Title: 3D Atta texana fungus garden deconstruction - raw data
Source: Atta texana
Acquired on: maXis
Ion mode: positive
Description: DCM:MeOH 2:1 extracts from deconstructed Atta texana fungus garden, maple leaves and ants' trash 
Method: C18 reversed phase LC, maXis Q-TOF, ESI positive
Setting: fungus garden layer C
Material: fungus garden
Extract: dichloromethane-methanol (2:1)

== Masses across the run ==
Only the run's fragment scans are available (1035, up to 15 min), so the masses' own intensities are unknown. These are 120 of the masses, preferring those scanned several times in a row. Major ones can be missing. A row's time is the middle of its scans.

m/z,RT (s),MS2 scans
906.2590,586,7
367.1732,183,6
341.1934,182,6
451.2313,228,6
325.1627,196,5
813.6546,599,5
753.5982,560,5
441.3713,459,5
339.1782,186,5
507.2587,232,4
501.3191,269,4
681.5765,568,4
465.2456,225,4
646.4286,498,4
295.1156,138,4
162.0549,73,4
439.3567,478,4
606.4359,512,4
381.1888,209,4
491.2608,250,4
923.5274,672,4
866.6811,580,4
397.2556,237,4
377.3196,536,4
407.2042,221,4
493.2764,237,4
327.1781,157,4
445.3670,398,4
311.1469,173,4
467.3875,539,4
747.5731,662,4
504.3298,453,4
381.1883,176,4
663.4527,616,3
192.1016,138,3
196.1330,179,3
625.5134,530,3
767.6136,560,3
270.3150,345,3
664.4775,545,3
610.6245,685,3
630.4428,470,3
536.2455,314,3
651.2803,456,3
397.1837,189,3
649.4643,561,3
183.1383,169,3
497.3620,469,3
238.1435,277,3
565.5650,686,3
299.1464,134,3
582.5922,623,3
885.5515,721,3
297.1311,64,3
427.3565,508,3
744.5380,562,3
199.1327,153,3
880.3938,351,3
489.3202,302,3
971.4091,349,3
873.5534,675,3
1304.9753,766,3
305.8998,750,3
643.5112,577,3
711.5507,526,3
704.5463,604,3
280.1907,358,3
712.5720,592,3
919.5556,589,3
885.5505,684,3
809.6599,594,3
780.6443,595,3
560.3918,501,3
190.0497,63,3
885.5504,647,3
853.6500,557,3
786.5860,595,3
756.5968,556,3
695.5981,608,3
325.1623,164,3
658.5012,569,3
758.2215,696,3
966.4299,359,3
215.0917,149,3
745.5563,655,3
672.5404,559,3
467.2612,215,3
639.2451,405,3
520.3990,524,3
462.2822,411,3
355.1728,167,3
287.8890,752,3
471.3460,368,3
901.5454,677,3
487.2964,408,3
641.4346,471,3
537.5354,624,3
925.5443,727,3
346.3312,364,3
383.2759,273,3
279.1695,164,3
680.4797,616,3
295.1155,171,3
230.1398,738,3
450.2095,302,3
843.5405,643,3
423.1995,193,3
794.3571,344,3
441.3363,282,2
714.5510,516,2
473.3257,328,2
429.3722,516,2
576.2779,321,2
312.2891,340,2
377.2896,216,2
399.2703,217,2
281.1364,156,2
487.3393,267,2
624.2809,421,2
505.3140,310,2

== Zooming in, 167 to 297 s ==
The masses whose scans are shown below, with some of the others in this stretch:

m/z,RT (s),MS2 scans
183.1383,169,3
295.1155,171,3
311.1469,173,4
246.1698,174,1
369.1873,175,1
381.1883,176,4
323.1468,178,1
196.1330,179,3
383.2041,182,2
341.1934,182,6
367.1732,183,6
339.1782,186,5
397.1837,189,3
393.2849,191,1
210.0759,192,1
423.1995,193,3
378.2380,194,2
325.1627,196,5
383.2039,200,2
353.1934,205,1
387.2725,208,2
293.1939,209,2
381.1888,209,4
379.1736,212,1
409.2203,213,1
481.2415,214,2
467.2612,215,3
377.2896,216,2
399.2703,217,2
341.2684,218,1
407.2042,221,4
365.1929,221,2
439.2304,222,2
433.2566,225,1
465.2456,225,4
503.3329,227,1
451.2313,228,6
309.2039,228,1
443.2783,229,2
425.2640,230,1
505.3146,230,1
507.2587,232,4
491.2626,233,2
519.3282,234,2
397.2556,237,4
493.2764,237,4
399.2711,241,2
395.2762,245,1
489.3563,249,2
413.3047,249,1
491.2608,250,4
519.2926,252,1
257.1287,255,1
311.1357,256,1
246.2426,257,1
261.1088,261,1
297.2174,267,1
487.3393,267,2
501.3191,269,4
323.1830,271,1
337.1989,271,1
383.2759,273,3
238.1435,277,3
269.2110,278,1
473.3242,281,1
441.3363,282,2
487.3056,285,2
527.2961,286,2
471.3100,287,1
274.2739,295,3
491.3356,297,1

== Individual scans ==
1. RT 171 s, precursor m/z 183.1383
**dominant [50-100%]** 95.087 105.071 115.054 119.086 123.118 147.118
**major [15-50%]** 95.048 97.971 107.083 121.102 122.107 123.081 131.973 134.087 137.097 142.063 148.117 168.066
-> Best ion formula, uncertain: C11H19O2+.

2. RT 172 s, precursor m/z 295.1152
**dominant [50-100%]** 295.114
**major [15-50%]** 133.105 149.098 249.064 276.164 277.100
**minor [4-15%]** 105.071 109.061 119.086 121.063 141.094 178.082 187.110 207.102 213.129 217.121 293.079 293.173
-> Best ion formula, uncertain: C13H20NaO6+. This scan alone may not settle the call.

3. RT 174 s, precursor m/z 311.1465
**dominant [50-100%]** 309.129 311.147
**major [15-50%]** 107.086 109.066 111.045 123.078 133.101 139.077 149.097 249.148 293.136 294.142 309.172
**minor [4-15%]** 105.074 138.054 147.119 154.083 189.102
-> Losses from the precursor: H2O to 293.136. Fragments with one fitting formula: 133.101 C10H13+, 107.086 C8H11+.

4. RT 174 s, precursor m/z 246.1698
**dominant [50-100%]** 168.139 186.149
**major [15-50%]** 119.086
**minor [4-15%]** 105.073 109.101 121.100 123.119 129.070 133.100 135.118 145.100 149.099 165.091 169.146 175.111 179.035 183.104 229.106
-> Composition C12H24NO4+; not identified further.
Peak formulas, by exact mass:
186.149 C10H20NO2+ (loss of C2H4O2)
175.111 C12H15O+
168.139 C10H18NO+ (loss of C2H6O3)
165.091 C10H13O2+
135.118 C10H15+
129.070 C10H9+
119.086 C9H11+
109.101 C8H13+

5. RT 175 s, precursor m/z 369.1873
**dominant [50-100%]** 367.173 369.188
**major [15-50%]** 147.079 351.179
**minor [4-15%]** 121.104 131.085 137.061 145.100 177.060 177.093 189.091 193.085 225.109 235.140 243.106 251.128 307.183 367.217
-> Fragments with one fitting formula: 145.100 C11H13+, 131.085 C10H11+.

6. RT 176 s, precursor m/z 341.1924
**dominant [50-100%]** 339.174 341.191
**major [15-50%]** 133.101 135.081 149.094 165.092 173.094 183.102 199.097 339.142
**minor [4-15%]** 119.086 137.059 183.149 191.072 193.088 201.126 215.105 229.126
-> Fragments with one fitting formula: 135.081 C9H11O+, 133.101 C10H13+, 119.086 C9H11+.

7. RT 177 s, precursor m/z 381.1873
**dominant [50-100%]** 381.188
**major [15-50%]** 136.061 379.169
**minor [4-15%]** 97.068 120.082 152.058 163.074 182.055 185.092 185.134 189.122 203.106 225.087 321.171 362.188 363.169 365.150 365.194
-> No confident match or formula.

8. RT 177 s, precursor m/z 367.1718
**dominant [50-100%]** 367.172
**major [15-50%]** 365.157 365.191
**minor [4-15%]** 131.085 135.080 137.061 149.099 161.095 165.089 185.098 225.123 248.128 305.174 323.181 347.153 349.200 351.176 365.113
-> Best ion formula, uncertain: C17H28NaO7+. This scan alone may not settle the call.

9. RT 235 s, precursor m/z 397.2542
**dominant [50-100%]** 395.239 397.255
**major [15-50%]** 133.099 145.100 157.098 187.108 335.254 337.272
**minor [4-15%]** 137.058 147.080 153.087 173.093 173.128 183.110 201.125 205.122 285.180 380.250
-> Fragments with one fitting formula: 173.128 C8H17N2O2+.

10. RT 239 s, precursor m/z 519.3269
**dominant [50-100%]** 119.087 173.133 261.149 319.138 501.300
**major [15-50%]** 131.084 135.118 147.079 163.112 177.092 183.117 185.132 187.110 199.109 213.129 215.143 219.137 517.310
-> Best ion formula, uncertain: C29H47N2O4S+. This scan alone may not settle the call.
Peak formulas, by exact mass:
261.149 C16H21O3+
219.137 C14H19O2+
215.143 C15H19O+
199.109 C9H15N2O3+
185.132 C14H17+
183.117 C14H15+
173.133 C13H17+
163.112 C11H15O+
135.118 C10H15+

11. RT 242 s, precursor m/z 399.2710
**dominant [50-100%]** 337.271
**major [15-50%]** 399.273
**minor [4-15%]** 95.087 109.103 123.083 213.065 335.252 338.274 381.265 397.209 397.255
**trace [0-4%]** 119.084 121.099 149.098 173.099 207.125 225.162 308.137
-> C20H40NaO6+; most likely C20H40O6 as [M+Na]+. No structure assigned.
Peak formulas, by exact mass:
399.273 C20H40NaO6+ precursor
337.271 C19H38NaO3+ (loss of CH2O3)
Chance of each structure for C20H40O6 [M+Na]+:
3,6,8,11-Tetrahydroxy-16,17-dimethyloctadecanoic acid, CC(C)C(C)CCCCC(O)CCC(O)CC(O)CCC(O)CC(=O)O (0.05)
not listed (0.95)

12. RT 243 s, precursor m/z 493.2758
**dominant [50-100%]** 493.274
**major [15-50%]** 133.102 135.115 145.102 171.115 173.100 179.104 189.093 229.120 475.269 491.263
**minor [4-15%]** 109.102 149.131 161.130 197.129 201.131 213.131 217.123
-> Best ion formula, uncertain: C25H42NaO8+.

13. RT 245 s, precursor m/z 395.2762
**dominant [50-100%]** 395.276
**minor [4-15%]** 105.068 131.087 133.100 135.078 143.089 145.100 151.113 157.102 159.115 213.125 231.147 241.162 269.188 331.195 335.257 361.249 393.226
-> Composition C21H40NaO5+; not identified further. Another ion of the same compound would help confirm this.

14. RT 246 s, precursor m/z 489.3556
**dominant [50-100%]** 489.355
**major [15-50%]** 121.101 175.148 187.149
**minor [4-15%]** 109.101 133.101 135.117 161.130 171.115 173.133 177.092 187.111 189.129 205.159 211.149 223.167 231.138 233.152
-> Composition C30H49O5+; not identified further.
Peak formulas, by exact mass:
489.355 C30H49O5+ precursor
233.152 C15H21O2+
231.138 C15H19O2+
211.149 C16H19+
205.159 C14H21O+
187.111 C13H15O+
175.148 C13H19+
173.133 C13H17+
135.117 C10H15+
133.101 C10H13+
121.101 C9H13+
109.101 C8H13+

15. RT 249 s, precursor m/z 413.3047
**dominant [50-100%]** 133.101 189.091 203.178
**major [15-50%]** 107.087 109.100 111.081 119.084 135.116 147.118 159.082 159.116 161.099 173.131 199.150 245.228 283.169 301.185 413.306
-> Composition C27H41O3+; not identified further.

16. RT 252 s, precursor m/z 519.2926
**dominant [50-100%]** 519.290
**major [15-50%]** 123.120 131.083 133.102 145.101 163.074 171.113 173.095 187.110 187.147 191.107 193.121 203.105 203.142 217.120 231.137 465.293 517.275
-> Best ion formula, uncertain: C27H44NaO8+.

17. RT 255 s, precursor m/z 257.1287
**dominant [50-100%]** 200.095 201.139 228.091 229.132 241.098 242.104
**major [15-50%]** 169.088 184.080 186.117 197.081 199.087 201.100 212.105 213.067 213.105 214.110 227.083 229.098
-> Composition C15H17N2O2+; not identified further. This scan alone may not settle the call.

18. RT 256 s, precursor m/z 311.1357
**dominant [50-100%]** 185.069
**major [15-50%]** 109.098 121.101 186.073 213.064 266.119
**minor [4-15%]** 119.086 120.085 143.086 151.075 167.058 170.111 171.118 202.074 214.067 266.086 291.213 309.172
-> Best ion formula, uncertain: C16H20N2NaO3+.
Peak formulas, by exact mass:
213.064 C10H10N2NaO2+ (loss of C6H10O)
185.069 C9H10N2NaO+
167.058 C9H8N2Na+
151.075 C9H11O2+
143.086 C11H11+
121.101 C9H13+
119.086 C9H11+

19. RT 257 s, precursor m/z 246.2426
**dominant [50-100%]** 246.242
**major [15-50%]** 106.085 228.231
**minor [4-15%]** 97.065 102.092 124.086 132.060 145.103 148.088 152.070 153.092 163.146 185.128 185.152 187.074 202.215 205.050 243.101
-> Best ion formula, uncertain: C14H32NO2+.

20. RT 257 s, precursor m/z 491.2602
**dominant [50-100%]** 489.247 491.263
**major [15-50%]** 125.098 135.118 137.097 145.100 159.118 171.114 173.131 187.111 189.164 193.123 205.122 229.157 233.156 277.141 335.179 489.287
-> Best ion formula, uncertain: C25H40NaO8+.

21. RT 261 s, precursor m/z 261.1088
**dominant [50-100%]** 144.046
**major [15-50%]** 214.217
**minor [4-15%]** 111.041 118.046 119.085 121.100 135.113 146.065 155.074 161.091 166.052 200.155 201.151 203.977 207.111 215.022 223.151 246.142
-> Composition C13H18NaO4+; not identified further. Another ion of the same compound would help confirm this. Some main peaks are unassigned, so the spectrum may be mixed.

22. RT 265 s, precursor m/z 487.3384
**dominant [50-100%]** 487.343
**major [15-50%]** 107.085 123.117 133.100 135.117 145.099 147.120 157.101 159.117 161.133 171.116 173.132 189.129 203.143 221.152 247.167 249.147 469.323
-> Composition C30H47O5+; not identified further. This scan alone may not settle the call.
Peak formulas, by exact mass:
487.343 C30H47O5+ precursor
249.147 C15H21O3+
203.143 C14H19O+
173.132 C13H17+
171.116 C13H15+
161.133 C12H17+
159.117 C12H15+
157.101 C12H13+
135.117 C10H15+
123.117 C9H15+
107.085 C8H11+

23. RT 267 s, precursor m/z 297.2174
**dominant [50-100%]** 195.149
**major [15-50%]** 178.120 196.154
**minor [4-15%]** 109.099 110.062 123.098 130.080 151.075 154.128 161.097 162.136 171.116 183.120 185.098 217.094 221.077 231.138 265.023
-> Best ion formula, uncertain: C16H29N2O3+.
Peak formulas, by exact mass:
195.149 C11H19N2O+
171.116 C13H15+
151.075 C9H11O2+

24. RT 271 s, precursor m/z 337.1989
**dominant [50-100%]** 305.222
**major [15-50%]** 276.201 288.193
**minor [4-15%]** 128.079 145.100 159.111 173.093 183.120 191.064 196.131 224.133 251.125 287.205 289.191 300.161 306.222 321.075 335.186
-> Best ion formula, uncertain: C17H30NaO5+. This scan alone may not settle the call. Some main peaks are unassigned, so the spectrum may be mixed.

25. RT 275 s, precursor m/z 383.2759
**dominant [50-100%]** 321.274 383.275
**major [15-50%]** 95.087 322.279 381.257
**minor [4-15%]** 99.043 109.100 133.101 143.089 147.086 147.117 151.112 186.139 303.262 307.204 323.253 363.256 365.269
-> Best ion formula, uncertain: C20H40NaO5+. Another ion of the same compound would help confirm this.
Peak formulas, by exact mass:
383.275 C20H40NaO5+ precursor
321.274 C19H38NaO2+ (loss of CH2O3)
151.112 C10H15O+
147.117 C11H15+
133.101 C10H13+
99.043 C5H7O2+

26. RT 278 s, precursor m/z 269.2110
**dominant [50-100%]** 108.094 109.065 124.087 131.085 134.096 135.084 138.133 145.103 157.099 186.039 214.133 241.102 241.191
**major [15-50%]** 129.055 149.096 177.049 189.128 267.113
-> Best ion formula, uncertain: C16H29O3+. Some main peaks are unassigned, so the spectrum may be mixed.

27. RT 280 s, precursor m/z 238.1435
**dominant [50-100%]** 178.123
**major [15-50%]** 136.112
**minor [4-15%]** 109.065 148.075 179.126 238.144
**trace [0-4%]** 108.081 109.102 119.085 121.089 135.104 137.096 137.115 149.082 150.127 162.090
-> C13H20NO3+; most likely C13H19NO3 as [M+H]+. No structure assigned.
Peak formulas, by exact mass:
238.144 C13H20NO3+ precursor
178.123 C11H16NO+ (loss of C2H4O2)
148.075 C9H10NO+ (loss of C4H10O2)
136.112 C9H14N+
109.065 C7H9O+

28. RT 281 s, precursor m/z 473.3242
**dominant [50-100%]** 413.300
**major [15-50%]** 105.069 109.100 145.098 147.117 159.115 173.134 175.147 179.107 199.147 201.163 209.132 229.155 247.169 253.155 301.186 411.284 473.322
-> Best ion formula, uncertain: C29H45O5+. This scan alone may not settle the call.

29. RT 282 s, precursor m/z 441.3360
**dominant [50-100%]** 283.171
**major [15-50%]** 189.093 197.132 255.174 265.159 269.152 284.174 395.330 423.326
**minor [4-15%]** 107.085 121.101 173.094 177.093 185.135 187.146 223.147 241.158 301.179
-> Composition C29H45O3+; not identified further.
Peak formulas, by exact mass:
423.326 C29H43O2+ (loss of H2O)
395.330 C28H43O+ (loss of CH2O2)
301.179 C19H25O3+
269.152 C18H21O2+
255.174 C18H23O+
241.158 C17H21O+
223.147 C17H19+
197.132 C15H17+
121.101 C9H13+
107.085 C8H11+

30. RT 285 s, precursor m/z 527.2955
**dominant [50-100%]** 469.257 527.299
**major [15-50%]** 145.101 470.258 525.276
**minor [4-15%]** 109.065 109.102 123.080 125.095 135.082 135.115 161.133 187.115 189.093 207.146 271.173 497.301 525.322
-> Best ion formula, uncertain: C29H44NaO7+. This scan alone may not settle the call.

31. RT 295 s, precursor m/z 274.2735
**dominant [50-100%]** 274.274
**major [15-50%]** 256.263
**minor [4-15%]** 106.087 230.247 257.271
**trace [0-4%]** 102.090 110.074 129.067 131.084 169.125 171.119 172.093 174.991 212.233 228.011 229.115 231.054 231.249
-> Composition C16H36NO2+; not identified further.
Peak formulas, by exact mass:
274.274 C16H36NO2+ precursor
256.263 C16H34NO+ (loss of H2O)
230.247 C14H32NO+ (loss of C2H4O)

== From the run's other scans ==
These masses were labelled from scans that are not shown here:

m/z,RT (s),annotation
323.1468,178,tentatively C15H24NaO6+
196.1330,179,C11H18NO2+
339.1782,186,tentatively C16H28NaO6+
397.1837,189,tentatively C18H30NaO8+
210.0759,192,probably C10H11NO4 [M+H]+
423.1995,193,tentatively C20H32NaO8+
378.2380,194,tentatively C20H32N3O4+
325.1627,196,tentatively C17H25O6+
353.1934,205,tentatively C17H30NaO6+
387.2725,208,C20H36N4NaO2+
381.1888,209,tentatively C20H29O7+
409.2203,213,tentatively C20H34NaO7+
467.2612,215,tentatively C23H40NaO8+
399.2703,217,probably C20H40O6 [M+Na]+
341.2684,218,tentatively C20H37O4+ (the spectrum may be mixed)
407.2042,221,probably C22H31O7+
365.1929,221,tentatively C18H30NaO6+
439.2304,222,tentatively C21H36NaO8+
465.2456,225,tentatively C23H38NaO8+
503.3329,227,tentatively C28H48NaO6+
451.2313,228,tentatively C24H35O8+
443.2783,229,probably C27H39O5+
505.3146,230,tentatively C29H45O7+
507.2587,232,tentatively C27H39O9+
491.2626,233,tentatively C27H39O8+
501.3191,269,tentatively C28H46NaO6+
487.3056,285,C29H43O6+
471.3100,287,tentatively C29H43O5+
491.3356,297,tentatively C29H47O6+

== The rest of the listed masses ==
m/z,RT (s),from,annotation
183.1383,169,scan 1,tentatively C11H19O2+
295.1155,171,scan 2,tentatively C13H20NaO6+
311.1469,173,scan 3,not assigned
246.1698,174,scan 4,C12H24NO4+
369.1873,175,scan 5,not assigned
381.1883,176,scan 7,not assigned
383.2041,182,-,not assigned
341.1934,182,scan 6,not assigned
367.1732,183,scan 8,tentatively C17H28NaO7+
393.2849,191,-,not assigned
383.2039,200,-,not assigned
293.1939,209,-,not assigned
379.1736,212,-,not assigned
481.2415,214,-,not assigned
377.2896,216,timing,probably [M+H]+ of the molecule that gives 399.2703 (C20H40O6)
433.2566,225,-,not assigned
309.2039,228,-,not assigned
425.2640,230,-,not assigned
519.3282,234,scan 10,tentatively C29H47N2O4S+
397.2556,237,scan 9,not assigned
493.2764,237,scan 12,tentatively C25H42NaO8+
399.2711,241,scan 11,probably C20H40O6 [M+Na]+
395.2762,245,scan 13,probably C21H40NaO5+
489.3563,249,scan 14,C30H49O5+
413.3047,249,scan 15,probably C27H41O3+
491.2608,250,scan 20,tentatively C25H40NaO8+
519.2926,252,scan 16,tentatively C27H44NaO8+
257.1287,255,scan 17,probably C15H17N2O2+
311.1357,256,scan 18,tentatively C16H20N2NaO3+
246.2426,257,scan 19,tentatively C14H32NO2+
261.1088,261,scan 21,probably C13H18NaO4+ (the spectrum may be mixed)
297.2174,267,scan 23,tentatively C16H29N2O3+
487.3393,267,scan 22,probably C30H47O5+
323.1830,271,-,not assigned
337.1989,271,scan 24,tentatively C17H30NaO5+ (the spectrum may be mixed)
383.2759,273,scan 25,tentatively C20H40NaO5+
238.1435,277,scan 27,probably C13H19NO3 [M+H]+
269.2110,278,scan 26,tentatively C16H29O3+ (the spectrum may be mixed)
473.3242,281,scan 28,tentatively C29H45O5+
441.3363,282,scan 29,C29H45O3+
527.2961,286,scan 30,tentatively C29H44NaO7+
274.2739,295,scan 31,C16H36NO2+

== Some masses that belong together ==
- At 217 s, 2 masses probably come from one molecule, C20H40O6: 399.2703 [M+Na]+ and 377.2896 [M+H]+.